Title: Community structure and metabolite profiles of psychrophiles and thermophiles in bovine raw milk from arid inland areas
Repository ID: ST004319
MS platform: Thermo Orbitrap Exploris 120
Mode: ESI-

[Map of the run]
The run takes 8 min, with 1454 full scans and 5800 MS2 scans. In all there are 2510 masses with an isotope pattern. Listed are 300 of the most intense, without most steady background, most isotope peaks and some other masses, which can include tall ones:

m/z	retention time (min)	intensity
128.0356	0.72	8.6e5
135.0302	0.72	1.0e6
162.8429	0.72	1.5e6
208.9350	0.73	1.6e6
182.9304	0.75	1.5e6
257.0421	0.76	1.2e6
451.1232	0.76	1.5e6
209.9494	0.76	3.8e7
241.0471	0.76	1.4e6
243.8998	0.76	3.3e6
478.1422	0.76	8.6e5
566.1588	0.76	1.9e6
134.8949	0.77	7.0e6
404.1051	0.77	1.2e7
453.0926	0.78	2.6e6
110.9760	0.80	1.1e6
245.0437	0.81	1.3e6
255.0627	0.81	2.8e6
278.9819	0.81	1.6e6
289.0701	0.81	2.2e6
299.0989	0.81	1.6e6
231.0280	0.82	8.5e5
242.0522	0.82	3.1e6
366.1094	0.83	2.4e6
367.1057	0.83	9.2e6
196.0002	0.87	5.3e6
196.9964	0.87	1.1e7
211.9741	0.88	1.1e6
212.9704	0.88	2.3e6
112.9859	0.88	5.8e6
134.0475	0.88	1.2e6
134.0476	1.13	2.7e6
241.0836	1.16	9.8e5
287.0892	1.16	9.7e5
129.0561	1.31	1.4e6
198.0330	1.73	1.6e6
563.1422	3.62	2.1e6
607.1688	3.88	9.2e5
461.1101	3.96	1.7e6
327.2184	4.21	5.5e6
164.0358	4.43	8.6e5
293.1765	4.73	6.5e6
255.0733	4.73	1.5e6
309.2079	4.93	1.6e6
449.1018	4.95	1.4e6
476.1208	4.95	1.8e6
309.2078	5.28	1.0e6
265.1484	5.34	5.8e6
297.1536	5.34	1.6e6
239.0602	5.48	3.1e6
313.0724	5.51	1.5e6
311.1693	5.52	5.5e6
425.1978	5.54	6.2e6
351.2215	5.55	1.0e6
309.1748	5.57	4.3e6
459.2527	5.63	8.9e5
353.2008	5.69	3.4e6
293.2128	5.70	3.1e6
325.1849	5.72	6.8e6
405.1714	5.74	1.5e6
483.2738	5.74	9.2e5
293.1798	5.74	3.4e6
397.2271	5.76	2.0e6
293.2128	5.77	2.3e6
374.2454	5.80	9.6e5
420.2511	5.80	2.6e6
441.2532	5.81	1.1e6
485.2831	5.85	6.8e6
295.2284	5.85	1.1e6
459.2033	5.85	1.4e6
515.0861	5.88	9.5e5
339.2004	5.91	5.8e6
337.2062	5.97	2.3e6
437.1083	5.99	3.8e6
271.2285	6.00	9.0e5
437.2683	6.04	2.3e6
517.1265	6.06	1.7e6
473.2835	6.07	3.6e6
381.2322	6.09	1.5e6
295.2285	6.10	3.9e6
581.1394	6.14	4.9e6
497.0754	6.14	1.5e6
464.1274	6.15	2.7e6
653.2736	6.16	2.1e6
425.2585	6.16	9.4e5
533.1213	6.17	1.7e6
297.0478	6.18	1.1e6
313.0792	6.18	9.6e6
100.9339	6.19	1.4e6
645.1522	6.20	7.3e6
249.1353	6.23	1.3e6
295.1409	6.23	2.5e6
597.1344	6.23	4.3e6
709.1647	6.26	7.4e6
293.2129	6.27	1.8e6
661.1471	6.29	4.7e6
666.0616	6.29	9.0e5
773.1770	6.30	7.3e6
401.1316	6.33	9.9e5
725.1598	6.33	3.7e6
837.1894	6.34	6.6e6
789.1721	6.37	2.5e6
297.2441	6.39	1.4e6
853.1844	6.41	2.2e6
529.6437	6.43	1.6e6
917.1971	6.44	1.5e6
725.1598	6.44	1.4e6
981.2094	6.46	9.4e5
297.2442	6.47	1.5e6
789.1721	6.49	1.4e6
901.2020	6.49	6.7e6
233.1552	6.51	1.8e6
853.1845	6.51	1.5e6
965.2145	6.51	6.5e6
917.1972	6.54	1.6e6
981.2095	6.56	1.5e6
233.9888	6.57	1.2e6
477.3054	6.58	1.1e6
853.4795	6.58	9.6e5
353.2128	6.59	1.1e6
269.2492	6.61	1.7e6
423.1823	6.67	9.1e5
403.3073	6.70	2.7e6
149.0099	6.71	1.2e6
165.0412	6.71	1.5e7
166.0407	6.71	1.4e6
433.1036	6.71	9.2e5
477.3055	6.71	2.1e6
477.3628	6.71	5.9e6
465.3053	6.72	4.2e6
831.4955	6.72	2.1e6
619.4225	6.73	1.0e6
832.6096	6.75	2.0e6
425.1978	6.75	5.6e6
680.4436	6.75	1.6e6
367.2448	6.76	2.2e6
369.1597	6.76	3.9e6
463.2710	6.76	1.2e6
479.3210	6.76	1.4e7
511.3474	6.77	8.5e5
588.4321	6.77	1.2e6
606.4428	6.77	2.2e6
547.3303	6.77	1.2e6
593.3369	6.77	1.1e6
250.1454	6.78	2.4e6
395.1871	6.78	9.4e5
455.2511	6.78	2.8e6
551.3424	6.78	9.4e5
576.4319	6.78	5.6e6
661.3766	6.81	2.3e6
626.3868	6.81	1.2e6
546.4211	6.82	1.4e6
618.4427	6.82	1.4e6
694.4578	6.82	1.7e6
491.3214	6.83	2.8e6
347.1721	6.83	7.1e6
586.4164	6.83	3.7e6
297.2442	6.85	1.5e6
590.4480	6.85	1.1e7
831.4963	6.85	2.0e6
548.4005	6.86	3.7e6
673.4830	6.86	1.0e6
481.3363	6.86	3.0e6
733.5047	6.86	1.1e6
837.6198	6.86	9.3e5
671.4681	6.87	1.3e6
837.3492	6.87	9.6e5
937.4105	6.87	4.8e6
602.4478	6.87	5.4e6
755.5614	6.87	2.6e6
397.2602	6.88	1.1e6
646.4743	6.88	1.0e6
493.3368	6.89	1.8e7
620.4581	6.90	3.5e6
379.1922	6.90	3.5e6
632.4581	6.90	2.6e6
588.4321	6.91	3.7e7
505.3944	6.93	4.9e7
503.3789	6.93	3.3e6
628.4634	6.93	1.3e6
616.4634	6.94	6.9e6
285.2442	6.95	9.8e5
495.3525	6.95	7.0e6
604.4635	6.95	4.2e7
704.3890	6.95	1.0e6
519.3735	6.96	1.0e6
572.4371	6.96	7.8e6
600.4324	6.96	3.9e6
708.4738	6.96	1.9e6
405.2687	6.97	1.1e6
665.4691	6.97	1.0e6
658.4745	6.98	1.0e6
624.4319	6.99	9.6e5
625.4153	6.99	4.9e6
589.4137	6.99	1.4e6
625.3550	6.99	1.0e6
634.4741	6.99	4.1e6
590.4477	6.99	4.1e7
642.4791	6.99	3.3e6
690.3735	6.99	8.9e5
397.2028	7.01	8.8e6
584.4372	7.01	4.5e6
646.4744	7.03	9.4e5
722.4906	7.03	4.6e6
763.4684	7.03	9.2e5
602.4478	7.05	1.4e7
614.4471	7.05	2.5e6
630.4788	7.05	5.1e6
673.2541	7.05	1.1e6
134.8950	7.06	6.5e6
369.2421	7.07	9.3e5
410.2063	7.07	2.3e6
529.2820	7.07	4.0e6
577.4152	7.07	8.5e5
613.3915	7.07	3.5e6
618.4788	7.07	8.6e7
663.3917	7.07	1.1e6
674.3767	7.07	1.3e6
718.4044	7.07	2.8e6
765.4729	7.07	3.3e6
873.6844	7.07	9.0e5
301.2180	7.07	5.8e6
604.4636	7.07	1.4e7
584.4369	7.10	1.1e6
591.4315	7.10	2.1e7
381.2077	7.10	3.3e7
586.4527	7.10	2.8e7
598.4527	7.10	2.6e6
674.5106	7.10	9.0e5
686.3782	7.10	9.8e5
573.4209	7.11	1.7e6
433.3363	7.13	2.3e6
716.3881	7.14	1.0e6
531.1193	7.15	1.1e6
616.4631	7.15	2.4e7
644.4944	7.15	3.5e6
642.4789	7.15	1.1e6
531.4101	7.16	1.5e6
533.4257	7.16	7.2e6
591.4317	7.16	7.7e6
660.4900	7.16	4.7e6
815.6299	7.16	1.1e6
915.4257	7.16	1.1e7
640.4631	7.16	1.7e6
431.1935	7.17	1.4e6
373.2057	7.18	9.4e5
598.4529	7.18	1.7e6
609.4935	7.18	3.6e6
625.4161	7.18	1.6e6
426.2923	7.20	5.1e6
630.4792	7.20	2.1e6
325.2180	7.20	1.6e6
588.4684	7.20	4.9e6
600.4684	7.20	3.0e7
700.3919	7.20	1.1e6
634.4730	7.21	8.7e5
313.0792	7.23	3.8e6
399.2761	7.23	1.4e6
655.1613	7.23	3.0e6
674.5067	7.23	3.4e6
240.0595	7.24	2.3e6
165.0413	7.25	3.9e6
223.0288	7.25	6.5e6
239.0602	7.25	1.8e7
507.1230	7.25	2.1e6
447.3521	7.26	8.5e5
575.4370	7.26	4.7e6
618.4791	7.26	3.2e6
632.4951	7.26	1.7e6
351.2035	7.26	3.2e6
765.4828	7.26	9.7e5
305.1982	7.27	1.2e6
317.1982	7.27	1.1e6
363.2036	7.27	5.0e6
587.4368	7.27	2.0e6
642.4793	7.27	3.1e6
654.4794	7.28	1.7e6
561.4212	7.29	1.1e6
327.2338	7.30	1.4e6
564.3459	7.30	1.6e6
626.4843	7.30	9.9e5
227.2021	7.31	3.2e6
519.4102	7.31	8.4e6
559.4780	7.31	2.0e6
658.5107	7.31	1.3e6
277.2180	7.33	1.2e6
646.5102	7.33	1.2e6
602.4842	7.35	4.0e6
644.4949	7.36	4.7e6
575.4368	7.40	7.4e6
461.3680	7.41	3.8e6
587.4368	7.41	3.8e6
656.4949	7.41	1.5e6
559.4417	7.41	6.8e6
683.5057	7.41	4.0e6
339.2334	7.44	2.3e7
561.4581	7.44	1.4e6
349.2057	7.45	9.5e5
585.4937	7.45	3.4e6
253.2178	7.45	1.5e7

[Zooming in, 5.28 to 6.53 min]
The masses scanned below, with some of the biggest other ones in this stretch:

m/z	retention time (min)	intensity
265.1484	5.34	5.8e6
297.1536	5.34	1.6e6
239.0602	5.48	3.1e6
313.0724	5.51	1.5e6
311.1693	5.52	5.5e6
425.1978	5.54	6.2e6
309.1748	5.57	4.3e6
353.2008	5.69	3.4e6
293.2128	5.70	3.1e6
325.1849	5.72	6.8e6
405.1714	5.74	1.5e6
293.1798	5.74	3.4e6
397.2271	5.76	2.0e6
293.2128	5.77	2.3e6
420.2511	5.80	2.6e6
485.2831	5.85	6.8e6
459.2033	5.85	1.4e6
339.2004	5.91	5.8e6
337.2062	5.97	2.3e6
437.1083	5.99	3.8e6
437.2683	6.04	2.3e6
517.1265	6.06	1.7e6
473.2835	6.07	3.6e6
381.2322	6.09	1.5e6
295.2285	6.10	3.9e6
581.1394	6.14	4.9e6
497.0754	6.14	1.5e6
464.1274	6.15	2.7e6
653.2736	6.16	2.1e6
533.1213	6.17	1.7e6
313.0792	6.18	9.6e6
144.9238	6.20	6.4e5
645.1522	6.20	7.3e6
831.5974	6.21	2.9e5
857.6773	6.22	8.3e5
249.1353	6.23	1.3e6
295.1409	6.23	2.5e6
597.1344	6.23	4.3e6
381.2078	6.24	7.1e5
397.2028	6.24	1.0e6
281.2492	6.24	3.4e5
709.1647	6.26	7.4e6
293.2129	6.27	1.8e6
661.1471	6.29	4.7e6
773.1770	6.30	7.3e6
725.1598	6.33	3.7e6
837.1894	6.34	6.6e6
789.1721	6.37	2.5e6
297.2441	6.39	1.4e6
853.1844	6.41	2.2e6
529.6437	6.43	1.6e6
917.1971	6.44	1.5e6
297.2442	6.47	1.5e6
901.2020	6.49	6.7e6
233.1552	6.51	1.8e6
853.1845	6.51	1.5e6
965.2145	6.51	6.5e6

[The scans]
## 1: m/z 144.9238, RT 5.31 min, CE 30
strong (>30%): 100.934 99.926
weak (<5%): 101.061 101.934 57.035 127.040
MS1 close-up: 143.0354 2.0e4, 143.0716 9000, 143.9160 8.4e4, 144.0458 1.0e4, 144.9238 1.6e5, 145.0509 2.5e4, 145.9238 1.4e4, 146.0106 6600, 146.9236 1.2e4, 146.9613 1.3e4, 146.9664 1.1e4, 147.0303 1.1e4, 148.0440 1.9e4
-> Reads as inorganic or metal-containing ion.

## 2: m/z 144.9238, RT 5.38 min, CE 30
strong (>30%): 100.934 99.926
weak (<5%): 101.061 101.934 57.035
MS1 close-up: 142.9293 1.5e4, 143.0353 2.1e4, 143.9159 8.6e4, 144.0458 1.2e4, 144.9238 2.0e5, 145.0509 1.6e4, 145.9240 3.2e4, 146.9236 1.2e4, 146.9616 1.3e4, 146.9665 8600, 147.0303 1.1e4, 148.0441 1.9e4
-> Reads as inorganic or metal-containing ion.

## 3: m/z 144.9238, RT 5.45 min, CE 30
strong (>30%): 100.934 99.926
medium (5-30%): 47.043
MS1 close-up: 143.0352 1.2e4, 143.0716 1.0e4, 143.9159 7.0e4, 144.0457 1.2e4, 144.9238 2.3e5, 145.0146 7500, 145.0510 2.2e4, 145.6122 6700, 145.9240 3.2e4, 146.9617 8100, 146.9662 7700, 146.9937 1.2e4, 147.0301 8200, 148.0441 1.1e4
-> Reads as inorganic or metal-containing ion. This scan alone may not settle the call.

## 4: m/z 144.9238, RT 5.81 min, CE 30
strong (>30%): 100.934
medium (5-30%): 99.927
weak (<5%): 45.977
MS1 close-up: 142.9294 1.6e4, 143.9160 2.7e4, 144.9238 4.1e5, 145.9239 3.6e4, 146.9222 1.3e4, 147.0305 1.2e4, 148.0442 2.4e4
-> Reads as inorganic or metal-containing ion. This scan alone may not settle the call.

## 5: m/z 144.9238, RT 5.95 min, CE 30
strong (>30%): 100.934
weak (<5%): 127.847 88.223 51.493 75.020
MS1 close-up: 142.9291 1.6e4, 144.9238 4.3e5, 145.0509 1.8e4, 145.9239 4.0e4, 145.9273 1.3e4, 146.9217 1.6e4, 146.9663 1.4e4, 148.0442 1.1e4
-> Reads as inorganic or metal-containing ion. This scan alone may not settle the call.

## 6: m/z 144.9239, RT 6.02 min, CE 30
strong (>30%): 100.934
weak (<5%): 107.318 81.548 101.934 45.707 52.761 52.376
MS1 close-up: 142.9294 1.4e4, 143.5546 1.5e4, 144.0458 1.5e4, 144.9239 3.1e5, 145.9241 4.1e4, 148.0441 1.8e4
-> Reads as inorganic or metal-containing ion. This scan alone may not settle the call.

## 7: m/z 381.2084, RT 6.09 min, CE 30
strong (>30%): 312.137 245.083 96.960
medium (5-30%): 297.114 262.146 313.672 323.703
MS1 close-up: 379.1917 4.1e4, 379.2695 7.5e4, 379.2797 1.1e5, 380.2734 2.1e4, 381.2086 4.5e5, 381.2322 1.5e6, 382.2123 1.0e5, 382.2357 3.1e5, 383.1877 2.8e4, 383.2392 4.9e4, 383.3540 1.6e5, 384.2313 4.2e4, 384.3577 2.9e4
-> Ion C24H29O4-, likely [M-H]- of C24H30O4; structure open. The spectrum may be mixed.
Assigned peaks: 245.083 = C14H13O4-; 297.114 = C18H17O4-; 312.137 = C19H20O4-•

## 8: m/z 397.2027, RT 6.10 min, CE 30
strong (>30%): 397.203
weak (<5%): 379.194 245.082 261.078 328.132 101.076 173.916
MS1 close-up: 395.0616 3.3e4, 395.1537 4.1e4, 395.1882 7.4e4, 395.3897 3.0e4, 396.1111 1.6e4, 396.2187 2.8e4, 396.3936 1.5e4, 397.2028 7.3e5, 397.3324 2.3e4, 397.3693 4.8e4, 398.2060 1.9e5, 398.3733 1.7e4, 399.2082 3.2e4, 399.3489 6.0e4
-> Composition C24H29O5-; not identified further.
Assigned peaks: 245.082 = C14H13O4-; 261.078 = C14H13O5-; 328.132 = C19H20O5-•; 379.194 = C24H27O4-; 397.203 = precursor

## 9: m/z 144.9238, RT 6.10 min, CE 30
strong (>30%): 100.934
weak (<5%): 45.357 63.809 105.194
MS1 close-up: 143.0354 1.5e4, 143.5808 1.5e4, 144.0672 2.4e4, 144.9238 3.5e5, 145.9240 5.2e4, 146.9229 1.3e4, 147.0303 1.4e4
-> Reads as inorganic or metal-containing ion. This scan alone may not settle the call.

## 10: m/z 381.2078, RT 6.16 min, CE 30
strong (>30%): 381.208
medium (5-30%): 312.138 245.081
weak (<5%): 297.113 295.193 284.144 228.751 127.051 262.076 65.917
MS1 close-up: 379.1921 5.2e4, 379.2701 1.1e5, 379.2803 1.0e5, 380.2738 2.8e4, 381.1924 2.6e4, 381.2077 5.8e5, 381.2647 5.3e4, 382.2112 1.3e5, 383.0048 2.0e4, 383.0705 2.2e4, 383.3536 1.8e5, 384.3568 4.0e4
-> Composition C24H29O4-; not identified further. This scan alone may not settle the call.

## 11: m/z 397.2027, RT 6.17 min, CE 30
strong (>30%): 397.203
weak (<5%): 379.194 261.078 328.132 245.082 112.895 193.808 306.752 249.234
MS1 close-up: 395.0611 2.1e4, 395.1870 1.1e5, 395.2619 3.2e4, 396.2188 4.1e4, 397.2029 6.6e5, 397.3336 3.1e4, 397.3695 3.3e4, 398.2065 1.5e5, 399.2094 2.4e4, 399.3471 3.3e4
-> Tentative composition C24H29O5-.
Assigned peaks: 245.082 = C14H13O4-; 261.078 = C14H13O5-; 328.132 = C19H20O5-•; 379.194 = C24H27O4-; 397.203 = precursor

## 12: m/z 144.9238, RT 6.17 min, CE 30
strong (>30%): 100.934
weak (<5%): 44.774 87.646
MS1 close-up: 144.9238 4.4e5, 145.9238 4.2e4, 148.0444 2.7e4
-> Reads as inorganic or metal-containing ion. This scan alone may not settle the call.

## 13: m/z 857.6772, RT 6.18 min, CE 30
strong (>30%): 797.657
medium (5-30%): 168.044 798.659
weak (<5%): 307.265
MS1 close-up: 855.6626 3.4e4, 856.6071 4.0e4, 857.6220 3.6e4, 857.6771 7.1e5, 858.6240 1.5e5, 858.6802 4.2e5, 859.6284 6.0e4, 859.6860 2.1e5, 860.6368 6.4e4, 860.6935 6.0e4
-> Fragments are those of a sphingomyelin. Mass fits SM 42:2;O2, C47H93N2O6P, as [M+HCOO]-. Sum composition; the individual chains are not resolved.
Assigned peaks: 168.044 = C4H11NO4P-; 307.265 = C20H35O2-; 797.657 = C46H90N2O6P-

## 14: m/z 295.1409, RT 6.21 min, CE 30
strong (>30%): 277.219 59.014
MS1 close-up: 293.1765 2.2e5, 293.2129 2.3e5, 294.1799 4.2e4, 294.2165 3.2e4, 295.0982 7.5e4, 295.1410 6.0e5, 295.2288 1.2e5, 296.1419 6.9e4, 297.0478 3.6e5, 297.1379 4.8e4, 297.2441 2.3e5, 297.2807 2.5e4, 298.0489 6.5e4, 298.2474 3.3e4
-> Tentative composition C12H23O8-. This scan alone may not settle the call.

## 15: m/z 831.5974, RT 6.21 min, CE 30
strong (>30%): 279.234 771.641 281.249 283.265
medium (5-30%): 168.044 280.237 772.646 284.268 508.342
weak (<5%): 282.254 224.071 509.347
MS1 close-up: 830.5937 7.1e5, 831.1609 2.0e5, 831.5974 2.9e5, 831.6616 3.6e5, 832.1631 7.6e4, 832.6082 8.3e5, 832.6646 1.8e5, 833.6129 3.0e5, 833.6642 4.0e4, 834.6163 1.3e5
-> Lipid PC 36:2 (C44H84NO8P, [M+HCOO]-); chains and positions are not fixed. The selected precursor is its M+1 isotope peak. The spectrum may be mixed.

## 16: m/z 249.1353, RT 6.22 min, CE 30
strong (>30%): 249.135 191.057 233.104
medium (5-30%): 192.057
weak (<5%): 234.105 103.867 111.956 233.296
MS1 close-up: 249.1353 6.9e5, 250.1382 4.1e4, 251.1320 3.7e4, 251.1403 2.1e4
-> Tentative composition C11H21O6-. This ion alone may not settle the call.
Assigned peaks: 191.057 = C7H11O6-; 233.104 = C10H17O6-; 249.135 = precursor

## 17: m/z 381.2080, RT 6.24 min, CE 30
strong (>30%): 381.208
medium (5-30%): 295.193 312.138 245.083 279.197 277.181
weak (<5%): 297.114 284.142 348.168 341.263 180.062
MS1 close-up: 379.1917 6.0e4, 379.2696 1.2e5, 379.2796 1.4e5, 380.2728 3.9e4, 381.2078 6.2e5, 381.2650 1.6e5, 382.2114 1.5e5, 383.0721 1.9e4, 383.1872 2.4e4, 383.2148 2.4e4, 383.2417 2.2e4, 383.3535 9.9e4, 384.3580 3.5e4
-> Composition C24H29O4-; not identified further.
Assigned peaks: 245.083 = C14H13O4-; 277.181 = C17H25O3-; 284.142 = C18H20O3-•; 297.114 = C18H17O4-; 312.138 = C19H20O4-•; 381.208 = precursor

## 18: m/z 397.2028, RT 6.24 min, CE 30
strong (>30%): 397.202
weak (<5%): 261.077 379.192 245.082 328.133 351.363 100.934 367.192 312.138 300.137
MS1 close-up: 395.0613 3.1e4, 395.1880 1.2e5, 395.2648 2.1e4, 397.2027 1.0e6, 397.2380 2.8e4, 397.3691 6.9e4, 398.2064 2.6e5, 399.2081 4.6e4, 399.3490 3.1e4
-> Composition C24H29O5-; not identified further.
Assigned peaks: 245.082 = C14H13O4-; 261.077 = C14H13O5-; 300.137 = C18H20O4-•; 312.138 = C19H20O4-•; 328.133 = C19H20O5-•; 367.192 = C23H27O4-; 379.192 = C24H27O4-; 397.202 = precursor

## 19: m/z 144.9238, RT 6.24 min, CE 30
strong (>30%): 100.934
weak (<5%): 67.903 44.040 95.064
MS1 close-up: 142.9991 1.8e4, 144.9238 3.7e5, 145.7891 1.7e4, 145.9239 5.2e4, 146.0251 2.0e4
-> Reads as inorganic or metal-containing ion.

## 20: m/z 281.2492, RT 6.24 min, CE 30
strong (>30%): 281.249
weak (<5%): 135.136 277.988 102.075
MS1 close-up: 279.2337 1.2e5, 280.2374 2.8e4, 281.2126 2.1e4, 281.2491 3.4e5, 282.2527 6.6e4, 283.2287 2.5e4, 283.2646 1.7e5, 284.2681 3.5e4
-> Composition C18H33O2-; not identified further. Possibly formed in the source.

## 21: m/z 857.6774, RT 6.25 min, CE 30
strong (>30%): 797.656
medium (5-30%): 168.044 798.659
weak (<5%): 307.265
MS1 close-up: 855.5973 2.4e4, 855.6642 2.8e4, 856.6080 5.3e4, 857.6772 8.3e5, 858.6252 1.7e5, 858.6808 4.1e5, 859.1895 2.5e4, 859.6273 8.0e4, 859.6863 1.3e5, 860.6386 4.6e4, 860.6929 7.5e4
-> Lipid: SM 42:2;O2 (C47H93N2O6P, [M+HCOO]-). Only the total of carbons and double bonds is known.
Assigned peaks: 168.044 = C4H11NO4P-; 307.265 = C20H35O2-; 797.656 = C46H90N2O6P-

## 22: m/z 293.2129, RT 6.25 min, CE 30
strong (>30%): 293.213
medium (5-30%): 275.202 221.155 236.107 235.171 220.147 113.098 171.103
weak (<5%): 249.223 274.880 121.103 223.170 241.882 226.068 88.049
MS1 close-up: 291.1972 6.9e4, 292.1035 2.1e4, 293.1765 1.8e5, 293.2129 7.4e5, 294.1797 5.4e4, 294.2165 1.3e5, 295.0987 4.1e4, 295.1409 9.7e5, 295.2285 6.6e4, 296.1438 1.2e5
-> Ion C18H29O3-, likely [M-H]- of C18H30O3; structure open.
Assigned peaks: 113.098 = C7H13O-; 121.103 = C9H13-; 171.103 = C9H15O3-; 220.147 = C14H20O2-•; 221.155 = C14H21O2-; 235.171 = C15H23O2-; 249.223 = C17H29O-; 275.202 = C18H27O2-; 293.213 = precursor

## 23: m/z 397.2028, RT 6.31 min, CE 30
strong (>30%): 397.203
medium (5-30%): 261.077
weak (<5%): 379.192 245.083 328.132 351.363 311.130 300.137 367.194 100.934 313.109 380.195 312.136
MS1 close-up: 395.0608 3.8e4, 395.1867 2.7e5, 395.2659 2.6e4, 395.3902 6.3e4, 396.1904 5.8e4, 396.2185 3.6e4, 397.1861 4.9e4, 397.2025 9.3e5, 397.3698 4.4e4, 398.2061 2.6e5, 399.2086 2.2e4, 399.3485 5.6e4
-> Composition C24H29O5-; not identified further.
Assigned peaks: 245.083 = C14H13O4-; 261.077 = C14H13O5-; 300.137 = C18H20O4-•; 311.130 = C19H19O4-; 313.109 = C18H17O5-; 328.132 = C19H20O5-•; 367.194 = C23H27O4-; 379.192 = C24H27O4-; 397.203 = precursor

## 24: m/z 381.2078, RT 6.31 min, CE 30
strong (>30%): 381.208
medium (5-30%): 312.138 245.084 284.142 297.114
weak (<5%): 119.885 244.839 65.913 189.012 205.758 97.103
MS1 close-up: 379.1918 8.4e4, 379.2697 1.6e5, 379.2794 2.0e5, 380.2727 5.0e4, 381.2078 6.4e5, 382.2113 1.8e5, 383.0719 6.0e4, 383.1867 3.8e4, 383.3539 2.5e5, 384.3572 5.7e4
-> Ion C24H29O4-, likely [M-H]- of C24H30O4; structure open.
Assigned peaks: 97.103 = C7H13-; 284.142 = C18H20O3-•; 297.114 = C18H17O4-; 312.138 = C19H20O4-•; 381.208 = precursor

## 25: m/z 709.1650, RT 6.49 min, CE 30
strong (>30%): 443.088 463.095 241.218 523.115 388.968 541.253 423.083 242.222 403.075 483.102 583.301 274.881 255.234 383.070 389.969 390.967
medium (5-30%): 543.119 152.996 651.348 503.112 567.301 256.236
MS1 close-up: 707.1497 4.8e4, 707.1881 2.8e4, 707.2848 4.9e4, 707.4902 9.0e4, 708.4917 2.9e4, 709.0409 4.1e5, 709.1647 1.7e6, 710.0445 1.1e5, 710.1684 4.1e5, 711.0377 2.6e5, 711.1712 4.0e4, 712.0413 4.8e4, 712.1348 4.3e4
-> No annotation.

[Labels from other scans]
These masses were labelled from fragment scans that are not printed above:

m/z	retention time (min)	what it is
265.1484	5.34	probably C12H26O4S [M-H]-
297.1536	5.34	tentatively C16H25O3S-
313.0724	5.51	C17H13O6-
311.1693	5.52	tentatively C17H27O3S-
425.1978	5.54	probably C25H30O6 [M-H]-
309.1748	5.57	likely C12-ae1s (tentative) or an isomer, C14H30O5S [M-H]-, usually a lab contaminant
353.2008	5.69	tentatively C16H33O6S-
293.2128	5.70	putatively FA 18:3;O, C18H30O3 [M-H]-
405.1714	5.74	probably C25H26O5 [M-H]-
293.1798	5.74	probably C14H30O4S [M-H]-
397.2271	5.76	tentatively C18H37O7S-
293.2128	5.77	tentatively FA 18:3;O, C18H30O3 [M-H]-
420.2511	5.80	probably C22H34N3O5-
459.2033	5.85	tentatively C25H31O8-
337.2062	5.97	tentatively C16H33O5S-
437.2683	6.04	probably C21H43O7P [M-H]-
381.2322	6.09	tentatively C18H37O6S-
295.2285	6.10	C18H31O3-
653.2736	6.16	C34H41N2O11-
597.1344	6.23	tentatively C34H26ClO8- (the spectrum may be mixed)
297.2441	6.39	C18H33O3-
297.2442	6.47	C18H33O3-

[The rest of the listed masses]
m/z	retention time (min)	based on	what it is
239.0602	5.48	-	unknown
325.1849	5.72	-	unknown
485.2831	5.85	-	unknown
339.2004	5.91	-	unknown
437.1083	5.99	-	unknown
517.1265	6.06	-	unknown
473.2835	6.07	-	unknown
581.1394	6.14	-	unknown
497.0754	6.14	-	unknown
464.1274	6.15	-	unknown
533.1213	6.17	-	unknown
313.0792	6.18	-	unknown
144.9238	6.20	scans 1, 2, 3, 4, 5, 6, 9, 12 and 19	probably an inorganic or metal-containing ion
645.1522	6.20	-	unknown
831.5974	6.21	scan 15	perhaps an isotope peak of C45H85NO10P-
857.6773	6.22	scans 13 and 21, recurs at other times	SM 42:2;O2, C47H93N2O6P [M+HCOO]- (perhaps background, or a peak's tail)
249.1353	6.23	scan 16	tentatively C11H21O6-
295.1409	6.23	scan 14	tentatively C12H23O8-
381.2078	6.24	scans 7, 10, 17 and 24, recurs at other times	probably C24H30O4 [M-H]- (the spectrum may be mixed) (perhaps background, or a peak's tail)
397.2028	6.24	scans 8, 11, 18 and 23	C24H29O5-
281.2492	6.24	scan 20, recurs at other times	probably C18H33O2- (perhaps background, or a peak's tail)
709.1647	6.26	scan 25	unknown
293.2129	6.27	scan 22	probably C18H30O3 [M-H]-
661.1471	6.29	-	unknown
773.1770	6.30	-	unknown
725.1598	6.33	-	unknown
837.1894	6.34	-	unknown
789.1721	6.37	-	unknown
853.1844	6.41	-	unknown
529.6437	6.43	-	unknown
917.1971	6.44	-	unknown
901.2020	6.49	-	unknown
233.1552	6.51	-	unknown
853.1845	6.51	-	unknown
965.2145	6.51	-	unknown